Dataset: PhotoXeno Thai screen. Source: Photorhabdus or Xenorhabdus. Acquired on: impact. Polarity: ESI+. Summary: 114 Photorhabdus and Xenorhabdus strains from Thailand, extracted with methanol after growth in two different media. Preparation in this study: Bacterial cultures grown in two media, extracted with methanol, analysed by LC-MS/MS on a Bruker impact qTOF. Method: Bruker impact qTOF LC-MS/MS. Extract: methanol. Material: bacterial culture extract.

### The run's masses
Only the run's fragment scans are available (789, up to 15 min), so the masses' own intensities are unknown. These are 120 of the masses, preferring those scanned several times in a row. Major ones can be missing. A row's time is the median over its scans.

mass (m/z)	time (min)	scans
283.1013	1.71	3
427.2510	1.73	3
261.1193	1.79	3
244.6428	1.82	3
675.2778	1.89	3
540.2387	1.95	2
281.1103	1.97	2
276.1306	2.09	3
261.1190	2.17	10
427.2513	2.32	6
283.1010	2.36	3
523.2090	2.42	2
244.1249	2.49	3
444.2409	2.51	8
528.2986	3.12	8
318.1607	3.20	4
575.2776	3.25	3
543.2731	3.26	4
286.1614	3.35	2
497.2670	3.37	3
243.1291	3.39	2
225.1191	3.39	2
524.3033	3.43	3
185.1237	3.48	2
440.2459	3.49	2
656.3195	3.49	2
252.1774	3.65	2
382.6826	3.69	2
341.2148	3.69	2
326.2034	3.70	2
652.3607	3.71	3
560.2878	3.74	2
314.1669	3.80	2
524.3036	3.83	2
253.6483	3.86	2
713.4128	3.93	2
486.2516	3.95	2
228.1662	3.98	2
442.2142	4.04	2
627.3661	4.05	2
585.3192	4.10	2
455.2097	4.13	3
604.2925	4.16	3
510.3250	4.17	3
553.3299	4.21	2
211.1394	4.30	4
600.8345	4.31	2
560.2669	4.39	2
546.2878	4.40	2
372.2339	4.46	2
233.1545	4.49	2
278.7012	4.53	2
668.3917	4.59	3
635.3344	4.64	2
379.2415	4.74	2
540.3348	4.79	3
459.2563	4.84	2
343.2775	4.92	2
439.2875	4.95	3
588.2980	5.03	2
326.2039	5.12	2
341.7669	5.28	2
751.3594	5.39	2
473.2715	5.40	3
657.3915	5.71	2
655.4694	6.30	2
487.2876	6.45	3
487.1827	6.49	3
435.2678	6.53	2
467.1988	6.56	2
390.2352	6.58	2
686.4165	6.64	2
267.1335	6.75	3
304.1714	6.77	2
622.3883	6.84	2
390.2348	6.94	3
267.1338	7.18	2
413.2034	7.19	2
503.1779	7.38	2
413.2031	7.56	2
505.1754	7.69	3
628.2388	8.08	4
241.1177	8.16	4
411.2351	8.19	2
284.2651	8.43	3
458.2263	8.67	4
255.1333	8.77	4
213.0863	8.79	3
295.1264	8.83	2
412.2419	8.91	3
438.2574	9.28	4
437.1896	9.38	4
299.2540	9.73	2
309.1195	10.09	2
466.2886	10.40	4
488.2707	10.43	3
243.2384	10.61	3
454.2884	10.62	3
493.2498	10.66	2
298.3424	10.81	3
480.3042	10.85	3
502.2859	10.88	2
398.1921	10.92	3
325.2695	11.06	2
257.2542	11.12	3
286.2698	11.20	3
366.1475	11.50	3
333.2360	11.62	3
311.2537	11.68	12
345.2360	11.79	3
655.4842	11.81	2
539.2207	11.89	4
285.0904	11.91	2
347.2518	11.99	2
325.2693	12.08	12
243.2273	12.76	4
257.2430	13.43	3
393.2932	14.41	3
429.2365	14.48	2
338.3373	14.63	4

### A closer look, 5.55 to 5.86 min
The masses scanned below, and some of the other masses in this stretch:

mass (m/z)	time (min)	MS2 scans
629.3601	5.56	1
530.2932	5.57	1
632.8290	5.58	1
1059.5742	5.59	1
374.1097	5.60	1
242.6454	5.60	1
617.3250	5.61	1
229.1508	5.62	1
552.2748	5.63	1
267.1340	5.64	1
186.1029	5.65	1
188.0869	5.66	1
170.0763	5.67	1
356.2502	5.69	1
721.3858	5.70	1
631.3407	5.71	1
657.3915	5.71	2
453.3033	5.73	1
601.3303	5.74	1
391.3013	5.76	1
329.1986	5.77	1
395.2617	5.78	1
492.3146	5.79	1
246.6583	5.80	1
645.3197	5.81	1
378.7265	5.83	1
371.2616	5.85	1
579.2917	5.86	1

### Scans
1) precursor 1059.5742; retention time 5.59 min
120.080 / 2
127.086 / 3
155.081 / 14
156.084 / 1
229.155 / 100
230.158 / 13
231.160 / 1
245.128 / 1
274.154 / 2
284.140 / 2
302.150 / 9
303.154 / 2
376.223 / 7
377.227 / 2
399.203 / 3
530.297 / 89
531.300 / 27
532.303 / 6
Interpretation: Composition C54H79N10O12+; not identified further.

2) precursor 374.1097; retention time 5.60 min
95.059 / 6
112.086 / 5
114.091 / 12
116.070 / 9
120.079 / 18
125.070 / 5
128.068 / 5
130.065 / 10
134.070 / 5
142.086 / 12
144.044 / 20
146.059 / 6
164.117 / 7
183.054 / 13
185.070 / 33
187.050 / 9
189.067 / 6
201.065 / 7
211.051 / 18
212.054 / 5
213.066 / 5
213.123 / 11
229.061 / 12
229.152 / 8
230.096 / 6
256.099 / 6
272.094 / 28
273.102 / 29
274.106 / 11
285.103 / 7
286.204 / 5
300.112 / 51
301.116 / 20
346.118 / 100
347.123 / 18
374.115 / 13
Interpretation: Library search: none. Ranked ion formulas (unconfirmed): C21H16N3O4+ 0.17. Losses from the precursor: C2H2O3 to 300.112. Low-mass fragments fit 116.070 C5H10NO2+.

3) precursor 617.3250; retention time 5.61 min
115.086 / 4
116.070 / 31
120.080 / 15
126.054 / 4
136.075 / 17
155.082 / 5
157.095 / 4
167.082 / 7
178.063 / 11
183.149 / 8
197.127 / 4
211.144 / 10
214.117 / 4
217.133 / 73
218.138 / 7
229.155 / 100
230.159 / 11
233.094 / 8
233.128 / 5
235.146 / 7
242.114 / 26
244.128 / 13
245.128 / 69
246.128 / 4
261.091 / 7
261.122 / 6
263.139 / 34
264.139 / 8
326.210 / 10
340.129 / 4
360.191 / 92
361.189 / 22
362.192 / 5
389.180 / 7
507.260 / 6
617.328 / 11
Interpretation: Ion C30H45N6O8+, likely [M+H]+ of C30H44N6O8; structure open.
Annotated peaks:
  617.328 C30H45N6O8+ precursor
  507.260 C28H35N4O5+
  340.129 C18H18N3O4+
  326.210 C21H28NO2+
  264.139 C18H18NO+
  261.122 C14H17N2O3+
  246.128 C18H16N+
  245.128 C14H17N2O2+
  244.128 C10H18N3O4+
  235.146 C18H19+
  233.128 C13H17N2O2+
  233.094 C17H13O+
  217.133 C13H17N2O+
  197.127 C10H17N2O2+
  183.149 C10H19N2O+
  178.063 C13H8N+
  167.082 C8H11N2O2+
  155.082 C7H11N2O2+
  136.075 C8H10NO+
  126.054 C6H8NO2+
  116.070 C5H10NO2+
  115.086 C5H11N2O+

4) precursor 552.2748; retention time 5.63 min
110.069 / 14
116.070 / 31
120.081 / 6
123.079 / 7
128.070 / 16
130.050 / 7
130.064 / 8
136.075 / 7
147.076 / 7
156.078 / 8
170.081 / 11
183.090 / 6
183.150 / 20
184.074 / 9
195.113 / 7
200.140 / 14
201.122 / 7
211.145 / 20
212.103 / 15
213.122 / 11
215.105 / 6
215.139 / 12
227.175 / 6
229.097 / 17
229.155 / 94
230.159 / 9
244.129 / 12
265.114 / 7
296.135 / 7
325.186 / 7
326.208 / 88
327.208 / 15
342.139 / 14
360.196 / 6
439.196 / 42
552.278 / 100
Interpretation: Ion C27H39N5NaO6+, likely [M+Na]+ of C27H39N5O6; structure open. Likely class: Polypeptides. This ion alone may not settle the call.
Annotated peaks:
  552.278 C27H39N5NaO6+ precursor
  183.150 C10H19N2O+
  170.081 C8H12NO3+
  136.075 C8H10NO+
  130.064 C9H8N+
  130.050 C5H8NO3+
  128.070 C6H10NO2+
  123.079 C8H11O+
  116.070 C5H10NO2+

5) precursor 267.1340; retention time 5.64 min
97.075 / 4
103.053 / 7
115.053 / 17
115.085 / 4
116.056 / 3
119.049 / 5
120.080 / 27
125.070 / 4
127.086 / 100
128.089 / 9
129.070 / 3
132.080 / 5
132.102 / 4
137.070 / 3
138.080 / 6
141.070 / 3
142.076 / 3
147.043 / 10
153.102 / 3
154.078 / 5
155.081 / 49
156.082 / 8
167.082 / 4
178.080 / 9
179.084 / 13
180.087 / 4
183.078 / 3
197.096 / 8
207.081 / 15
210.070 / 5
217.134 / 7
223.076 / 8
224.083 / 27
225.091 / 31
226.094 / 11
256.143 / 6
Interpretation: Reads as calcium adduct ion (CaC9H25NO5+).

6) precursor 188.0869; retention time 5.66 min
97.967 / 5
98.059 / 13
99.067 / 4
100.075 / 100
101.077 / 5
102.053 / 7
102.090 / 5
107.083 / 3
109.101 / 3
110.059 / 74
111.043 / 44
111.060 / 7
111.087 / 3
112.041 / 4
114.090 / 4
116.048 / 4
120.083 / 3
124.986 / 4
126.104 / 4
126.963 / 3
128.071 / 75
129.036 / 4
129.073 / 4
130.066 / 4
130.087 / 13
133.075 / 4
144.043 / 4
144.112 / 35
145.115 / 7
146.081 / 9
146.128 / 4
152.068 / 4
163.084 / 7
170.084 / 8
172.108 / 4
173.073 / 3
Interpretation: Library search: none. Formula: undetermined.

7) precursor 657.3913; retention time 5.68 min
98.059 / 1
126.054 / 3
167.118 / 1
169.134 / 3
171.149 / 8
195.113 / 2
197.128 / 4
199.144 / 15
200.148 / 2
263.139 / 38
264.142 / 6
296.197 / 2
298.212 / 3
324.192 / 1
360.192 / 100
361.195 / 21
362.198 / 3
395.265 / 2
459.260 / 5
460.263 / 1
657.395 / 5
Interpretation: [M+H]+ of C34H52N6O7; probably CC(C)C(N)C(=O)NC(C(=O)NC(C(=O)N1CCCC1C(=O)N1CCCC1C(=O)NC(Cc1ccccc1)C(=O)O)C(C)C)C(C)C or a near isomer.
Annotated peaks:
  657.395 C34H53N6O7+ precursor
  459.260 C24H35N4O5+
  199.144 C10H19N2O2+
  197.128 C10H17N2O2+
  171.149 C9H19N2O+

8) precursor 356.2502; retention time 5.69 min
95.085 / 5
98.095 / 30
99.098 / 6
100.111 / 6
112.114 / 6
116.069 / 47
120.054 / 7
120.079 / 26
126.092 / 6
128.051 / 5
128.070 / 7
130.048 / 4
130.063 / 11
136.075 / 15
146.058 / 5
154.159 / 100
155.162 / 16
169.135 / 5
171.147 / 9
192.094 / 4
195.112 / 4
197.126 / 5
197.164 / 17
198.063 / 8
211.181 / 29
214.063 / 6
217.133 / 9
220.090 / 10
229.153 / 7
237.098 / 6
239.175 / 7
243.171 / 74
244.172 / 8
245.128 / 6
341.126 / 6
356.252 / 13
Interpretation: Ion C18H34N3O4+, likely [M+H]+ of C18H33N3O4; structure open. Likely class: Carboxylic acids and derivatives. A better scan would help confirm this.
Annotated peaks:
  356.252 C18H34N3O4+ precursor
  239.175 C13H23N2O2+
  229.153 C11H21N2O3+
  211.181 C12H23N2O+
  197.164 C11H21N2O+
  197.126 C10H17N2O2+
  195.112 C10H15N2O2+
  171.147 C9H19N2O+
  154.159 C10H20N+
  146.058 C9H8NO+
  136.075 C8H10NO+
  130.063 C9H8N+
  130.048 C5H8NO3+
  128.070 C6H10NO2+
  126.092 C7H12NO+
  120.054 C6H6N3+
  116.069 C5H10NO2+
  100.111 C6H14N+
  98.095 C6H12N+
  95.085 C7H11+

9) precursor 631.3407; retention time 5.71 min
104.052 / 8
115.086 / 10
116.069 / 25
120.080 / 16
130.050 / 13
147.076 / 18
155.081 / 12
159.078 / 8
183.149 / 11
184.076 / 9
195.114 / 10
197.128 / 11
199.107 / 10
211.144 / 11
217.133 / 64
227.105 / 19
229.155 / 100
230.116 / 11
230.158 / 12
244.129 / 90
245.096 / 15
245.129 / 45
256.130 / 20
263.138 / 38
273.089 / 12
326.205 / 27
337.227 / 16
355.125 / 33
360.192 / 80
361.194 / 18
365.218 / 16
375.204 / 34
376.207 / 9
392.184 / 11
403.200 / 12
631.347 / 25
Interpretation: Ion C31H47N6O8+, likely [M+H]+ of C31H46N6O8; structure open.
Annotated peaks:
  631.347 C31H47N6O8+ precursor
  403.200 C20H27N4O5+
  337.227 C22H29N2O+
  230.116 C14H16NO2+
  217.133 C13H17N2O+
  211.144 C11H19N2O2+
  199.107 C9H15N2O3+
  197.128 C10H17N2O2+
  195.114 C15H15+
  184.076 C12H10NO+
  183.149 C10H19N2O+
  155.081 C7H11N2O2+
  147.076 C5H11N2O3+
  130.050 C5H8NO3+
  116.069 C5H10NO2+
  115.086 C5H11N2O+

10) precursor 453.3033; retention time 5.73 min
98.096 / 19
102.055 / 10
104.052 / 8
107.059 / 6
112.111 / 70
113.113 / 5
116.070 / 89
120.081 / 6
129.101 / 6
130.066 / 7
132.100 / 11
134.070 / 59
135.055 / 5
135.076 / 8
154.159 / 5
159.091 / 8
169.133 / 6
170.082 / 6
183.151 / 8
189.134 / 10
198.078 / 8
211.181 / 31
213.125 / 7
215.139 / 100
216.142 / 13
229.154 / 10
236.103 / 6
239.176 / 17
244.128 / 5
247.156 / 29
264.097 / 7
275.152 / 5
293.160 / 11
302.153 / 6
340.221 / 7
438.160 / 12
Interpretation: Best ion formula, uncertain: C23H41N4O5+. A better scan would help confirm this.
Annotated peaks:
  340.221 C17H30N3O4+
  293.160 C14H21N4O3+
  247.156 C13H19N4O+
  244.128 C10H18N3O4+
  236.103 C11H14N3O3+
  229.154 C11H21N2O3+
  215.139 C10H19N2O3+
  211.181 C12H23N2O+
  189.134 C7H17N4O2+
  169.133 C9H17N2O+
  159.091 C10H11N2+
  154.159 C10H20N+
  135.055 C7H7N2O+
  134.070 C7H8N3+
  132.100 C6H14NO2+
  130.066 C9H8N+
  129.101 C6H13N2O+
  116.070 C5H10NO2+
  112.111 C7H14N+
  107.059 C6H7N2+
  102.055 C4H8NO2+
  98.096 C6H12N+

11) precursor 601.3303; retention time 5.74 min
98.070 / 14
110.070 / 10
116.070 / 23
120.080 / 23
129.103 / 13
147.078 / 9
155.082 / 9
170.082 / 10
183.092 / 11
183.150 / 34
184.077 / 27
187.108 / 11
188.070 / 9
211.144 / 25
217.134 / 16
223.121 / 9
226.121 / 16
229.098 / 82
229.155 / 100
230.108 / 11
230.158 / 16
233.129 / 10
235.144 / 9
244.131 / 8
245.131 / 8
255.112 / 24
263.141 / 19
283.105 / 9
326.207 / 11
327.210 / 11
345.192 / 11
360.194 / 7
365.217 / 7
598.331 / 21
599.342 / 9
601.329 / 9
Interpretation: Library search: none. Formula: undetermined. Low-mass fragments fit 129.103 C6H13N2O+, 116.070 C5H10NO2+.

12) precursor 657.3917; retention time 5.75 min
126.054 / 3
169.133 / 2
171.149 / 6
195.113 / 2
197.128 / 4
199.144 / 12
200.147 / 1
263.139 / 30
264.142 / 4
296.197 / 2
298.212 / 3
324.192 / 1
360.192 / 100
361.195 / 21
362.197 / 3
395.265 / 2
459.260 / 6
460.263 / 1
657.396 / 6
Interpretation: [M+H]+ of C34H52N6O7; probably CC(C)C(N)C(=O)NC(C(=O)NC(C(=O)N1CCCC1C(=O)N1CCCC1C(=O)NC(Cc1ccccc1)C(=O)O)C(C)C)C(C)C or a near isomer.
Annotated peaks:
  657.396 C34H53N6O7+ precursor
  459.260 C24H35N4O5+
  199.144 C10H19N2O2+
  171.149 C9H19N2O+

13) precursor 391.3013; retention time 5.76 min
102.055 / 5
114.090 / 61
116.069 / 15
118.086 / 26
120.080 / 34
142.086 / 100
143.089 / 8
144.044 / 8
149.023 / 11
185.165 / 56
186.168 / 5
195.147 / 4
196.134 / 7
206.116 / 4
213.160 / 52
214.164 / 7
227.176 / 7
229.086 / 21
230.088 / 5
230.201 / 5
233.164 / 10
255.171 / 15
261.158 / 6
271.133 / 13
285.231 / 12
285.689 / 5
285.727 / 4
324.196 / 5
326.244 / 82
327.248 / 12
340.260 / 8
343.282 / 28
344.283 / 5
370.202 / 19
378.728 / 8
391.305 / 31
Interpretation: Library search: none. Formula: undetermined. Low-mass fragments fit 118.086 C5H12NO2+, 116.069 C5H10NO2+.

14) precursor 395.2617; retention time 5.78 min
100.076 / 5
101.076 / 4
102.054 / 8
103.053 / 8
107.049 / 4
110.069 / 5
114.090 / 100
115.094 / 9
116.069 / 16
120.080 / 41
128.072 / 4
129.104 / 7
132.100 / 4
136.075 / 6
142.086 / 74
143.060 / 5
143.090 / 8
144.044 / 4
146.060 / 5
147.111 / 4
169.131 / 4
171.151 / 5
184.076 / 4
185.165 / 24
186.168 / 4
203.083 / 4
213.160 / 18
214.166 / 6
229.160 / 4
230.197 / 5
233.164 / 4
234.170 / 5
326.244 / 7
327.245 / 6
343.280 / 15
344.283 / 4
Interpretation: Best ion formula, uncertain: C20H35N4O4+.
Annotated peaks:
  326.244 C17H32N3O3+
  234.170 C11H24NO4+
  213.160 C11H21N2O2+
  203.083 C16H11+
  185.165 C10H21N2O+
  169.131 C9H17N2O+
  147.111 C6H15N2O2+
  146.060 C9H8NO+
  144.044 C9H6NO+
  143.060 C9H7N2+
  142.086 C7H12NO2+
  136.075 C8H10NO+
  132.100 C6H14NO2+
  116.069 C5H10NO2+
  114.090 C6H12NO+
  110.069 C5H8N3+
  103.053 C8H7+
  102.054 C4H8NO2+
  100.076 C5H10NO+

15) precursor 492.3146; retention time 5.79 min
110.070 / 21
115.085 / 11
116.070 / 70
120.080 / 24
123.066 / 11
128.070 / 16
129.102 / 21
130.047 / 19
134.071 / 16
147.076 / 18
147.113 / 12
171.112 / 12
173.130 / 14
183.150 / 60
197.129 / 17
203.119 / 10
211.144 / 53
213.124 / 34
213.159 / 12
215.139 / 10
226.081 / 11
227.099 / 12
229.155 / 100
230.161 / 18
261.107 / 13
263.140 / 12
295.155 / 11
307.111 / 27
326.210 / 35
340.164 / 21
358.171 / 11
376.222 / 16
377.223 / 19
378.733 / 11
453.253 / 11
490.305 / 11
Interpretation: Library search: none. Formula: undetermined. Low-mass fragments fit 116.070 C5H10NO2+, 115.085 C5H11N2O+.

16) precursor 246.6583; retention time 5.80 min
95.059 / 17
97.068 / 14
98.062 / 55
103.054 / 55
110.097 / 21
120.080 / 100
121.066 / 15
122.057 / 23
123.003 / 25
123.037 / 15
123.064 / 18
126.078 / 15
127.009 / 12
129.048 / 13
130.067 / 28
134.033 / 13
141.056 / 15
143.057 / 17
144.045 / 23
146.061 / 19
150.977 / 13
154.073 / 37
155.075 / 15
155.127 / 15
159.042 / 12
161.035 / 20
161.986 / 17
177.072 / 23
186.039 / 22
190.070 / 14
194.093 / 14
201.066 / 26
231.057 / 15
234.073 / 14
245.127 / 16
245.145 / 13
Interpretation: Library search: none. Formula: undetermined.

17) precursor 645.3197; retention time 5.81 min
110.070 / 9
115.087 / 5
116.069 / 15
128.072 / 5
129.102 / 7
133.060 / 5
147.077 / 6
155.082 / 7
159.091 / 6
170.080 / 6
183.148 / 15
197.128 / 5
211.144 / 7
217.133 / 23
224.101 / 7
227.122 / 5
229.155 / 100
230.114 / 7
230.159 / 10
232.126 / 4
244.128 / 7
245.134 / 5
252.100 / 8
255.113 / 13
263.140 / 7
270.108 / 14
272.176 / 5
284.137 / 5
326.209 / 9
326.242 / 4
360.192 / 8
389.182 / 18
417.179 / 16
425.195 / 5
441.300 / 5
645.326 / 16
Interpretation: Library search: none. Formula: undetermined. Low-mass fragments fit 128.072 C6H10NO2+, 116.069 C5H10NO2+, 115.087 C5H11N2O+.

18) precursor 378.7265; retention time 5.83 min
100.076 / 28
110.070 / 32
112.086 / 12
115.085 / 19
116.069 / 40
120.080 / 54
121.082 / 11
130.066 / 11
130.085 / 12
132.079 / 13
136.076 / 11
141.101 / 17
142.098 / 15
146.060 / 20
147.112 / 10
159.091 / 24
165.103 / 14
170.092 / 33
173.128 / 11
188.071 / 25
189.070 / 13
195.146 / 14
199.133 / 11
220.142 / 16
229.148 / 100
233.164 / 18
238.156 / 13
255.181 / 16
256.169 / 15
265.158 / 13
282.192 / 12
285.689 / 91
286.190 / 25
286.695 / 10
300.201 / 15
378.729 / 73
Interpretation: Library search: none. Formula: undetermined. Low-mass fragments fit 116.069 C5H10NO2+, 115.085 C5H11N2O+.

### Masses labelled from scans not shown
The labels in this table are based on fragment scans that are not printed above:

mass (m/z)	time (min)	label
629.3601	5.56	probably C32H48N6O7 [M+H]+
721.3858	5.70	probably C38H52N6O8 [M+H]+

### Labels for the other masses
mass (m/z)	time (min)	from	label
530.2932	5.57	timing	probably [M+H]+ of the molecule that gives 552.2748 (C27H39N5O6)
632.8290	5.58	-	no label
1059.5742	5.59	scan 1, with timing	probably [2M+H]+ of the molecule that gives 552.2748 (C27H39N5O6)
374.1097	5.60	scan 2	no label
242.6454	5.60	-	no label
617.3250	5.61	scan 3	probably C30H44N6O8 [M+H]+
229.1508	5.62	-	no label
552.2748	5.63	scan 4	probably C27H39N5O6 [M+Na]+
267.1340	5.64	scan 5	probably a calcium adduct ion
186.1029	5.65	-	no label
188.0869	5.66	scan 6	no label
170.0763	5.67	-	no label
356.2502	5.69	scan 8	probably C18H33N3O4 [M+H]+
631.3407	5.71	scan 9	probably C31H46N6O8 [M+H]+
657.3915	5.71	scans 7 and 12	likely CC(C)C(N)C(=O)NC(C(=O)NC(C(=O)N1CCCC1C(=O)N1CCCC1C(=O)NC(Cc1ccccc1)C(=O)O)C(C)C)C(C)C or an isomer, C34H52N6O7 [M+H]+
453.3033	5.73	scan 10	tentatively C23H41N4O5+
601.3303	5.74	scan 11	no label
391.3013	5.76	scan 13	no label
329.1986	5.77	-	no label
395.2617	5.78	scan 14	tentatively C20H35N4O4+
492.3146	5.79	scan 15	no label
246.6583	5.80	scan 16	no label
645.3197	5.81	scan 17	no label
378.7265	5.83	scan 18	no label
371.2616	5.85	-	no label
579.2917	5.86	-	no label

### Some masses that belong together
- At 5.63 min, 3 masses probably come from one molecule, C27H39N5O6: 552.2748 [M+Na]+, 530.2932 [M+H]+ and 1059.5742 [2M+H]+.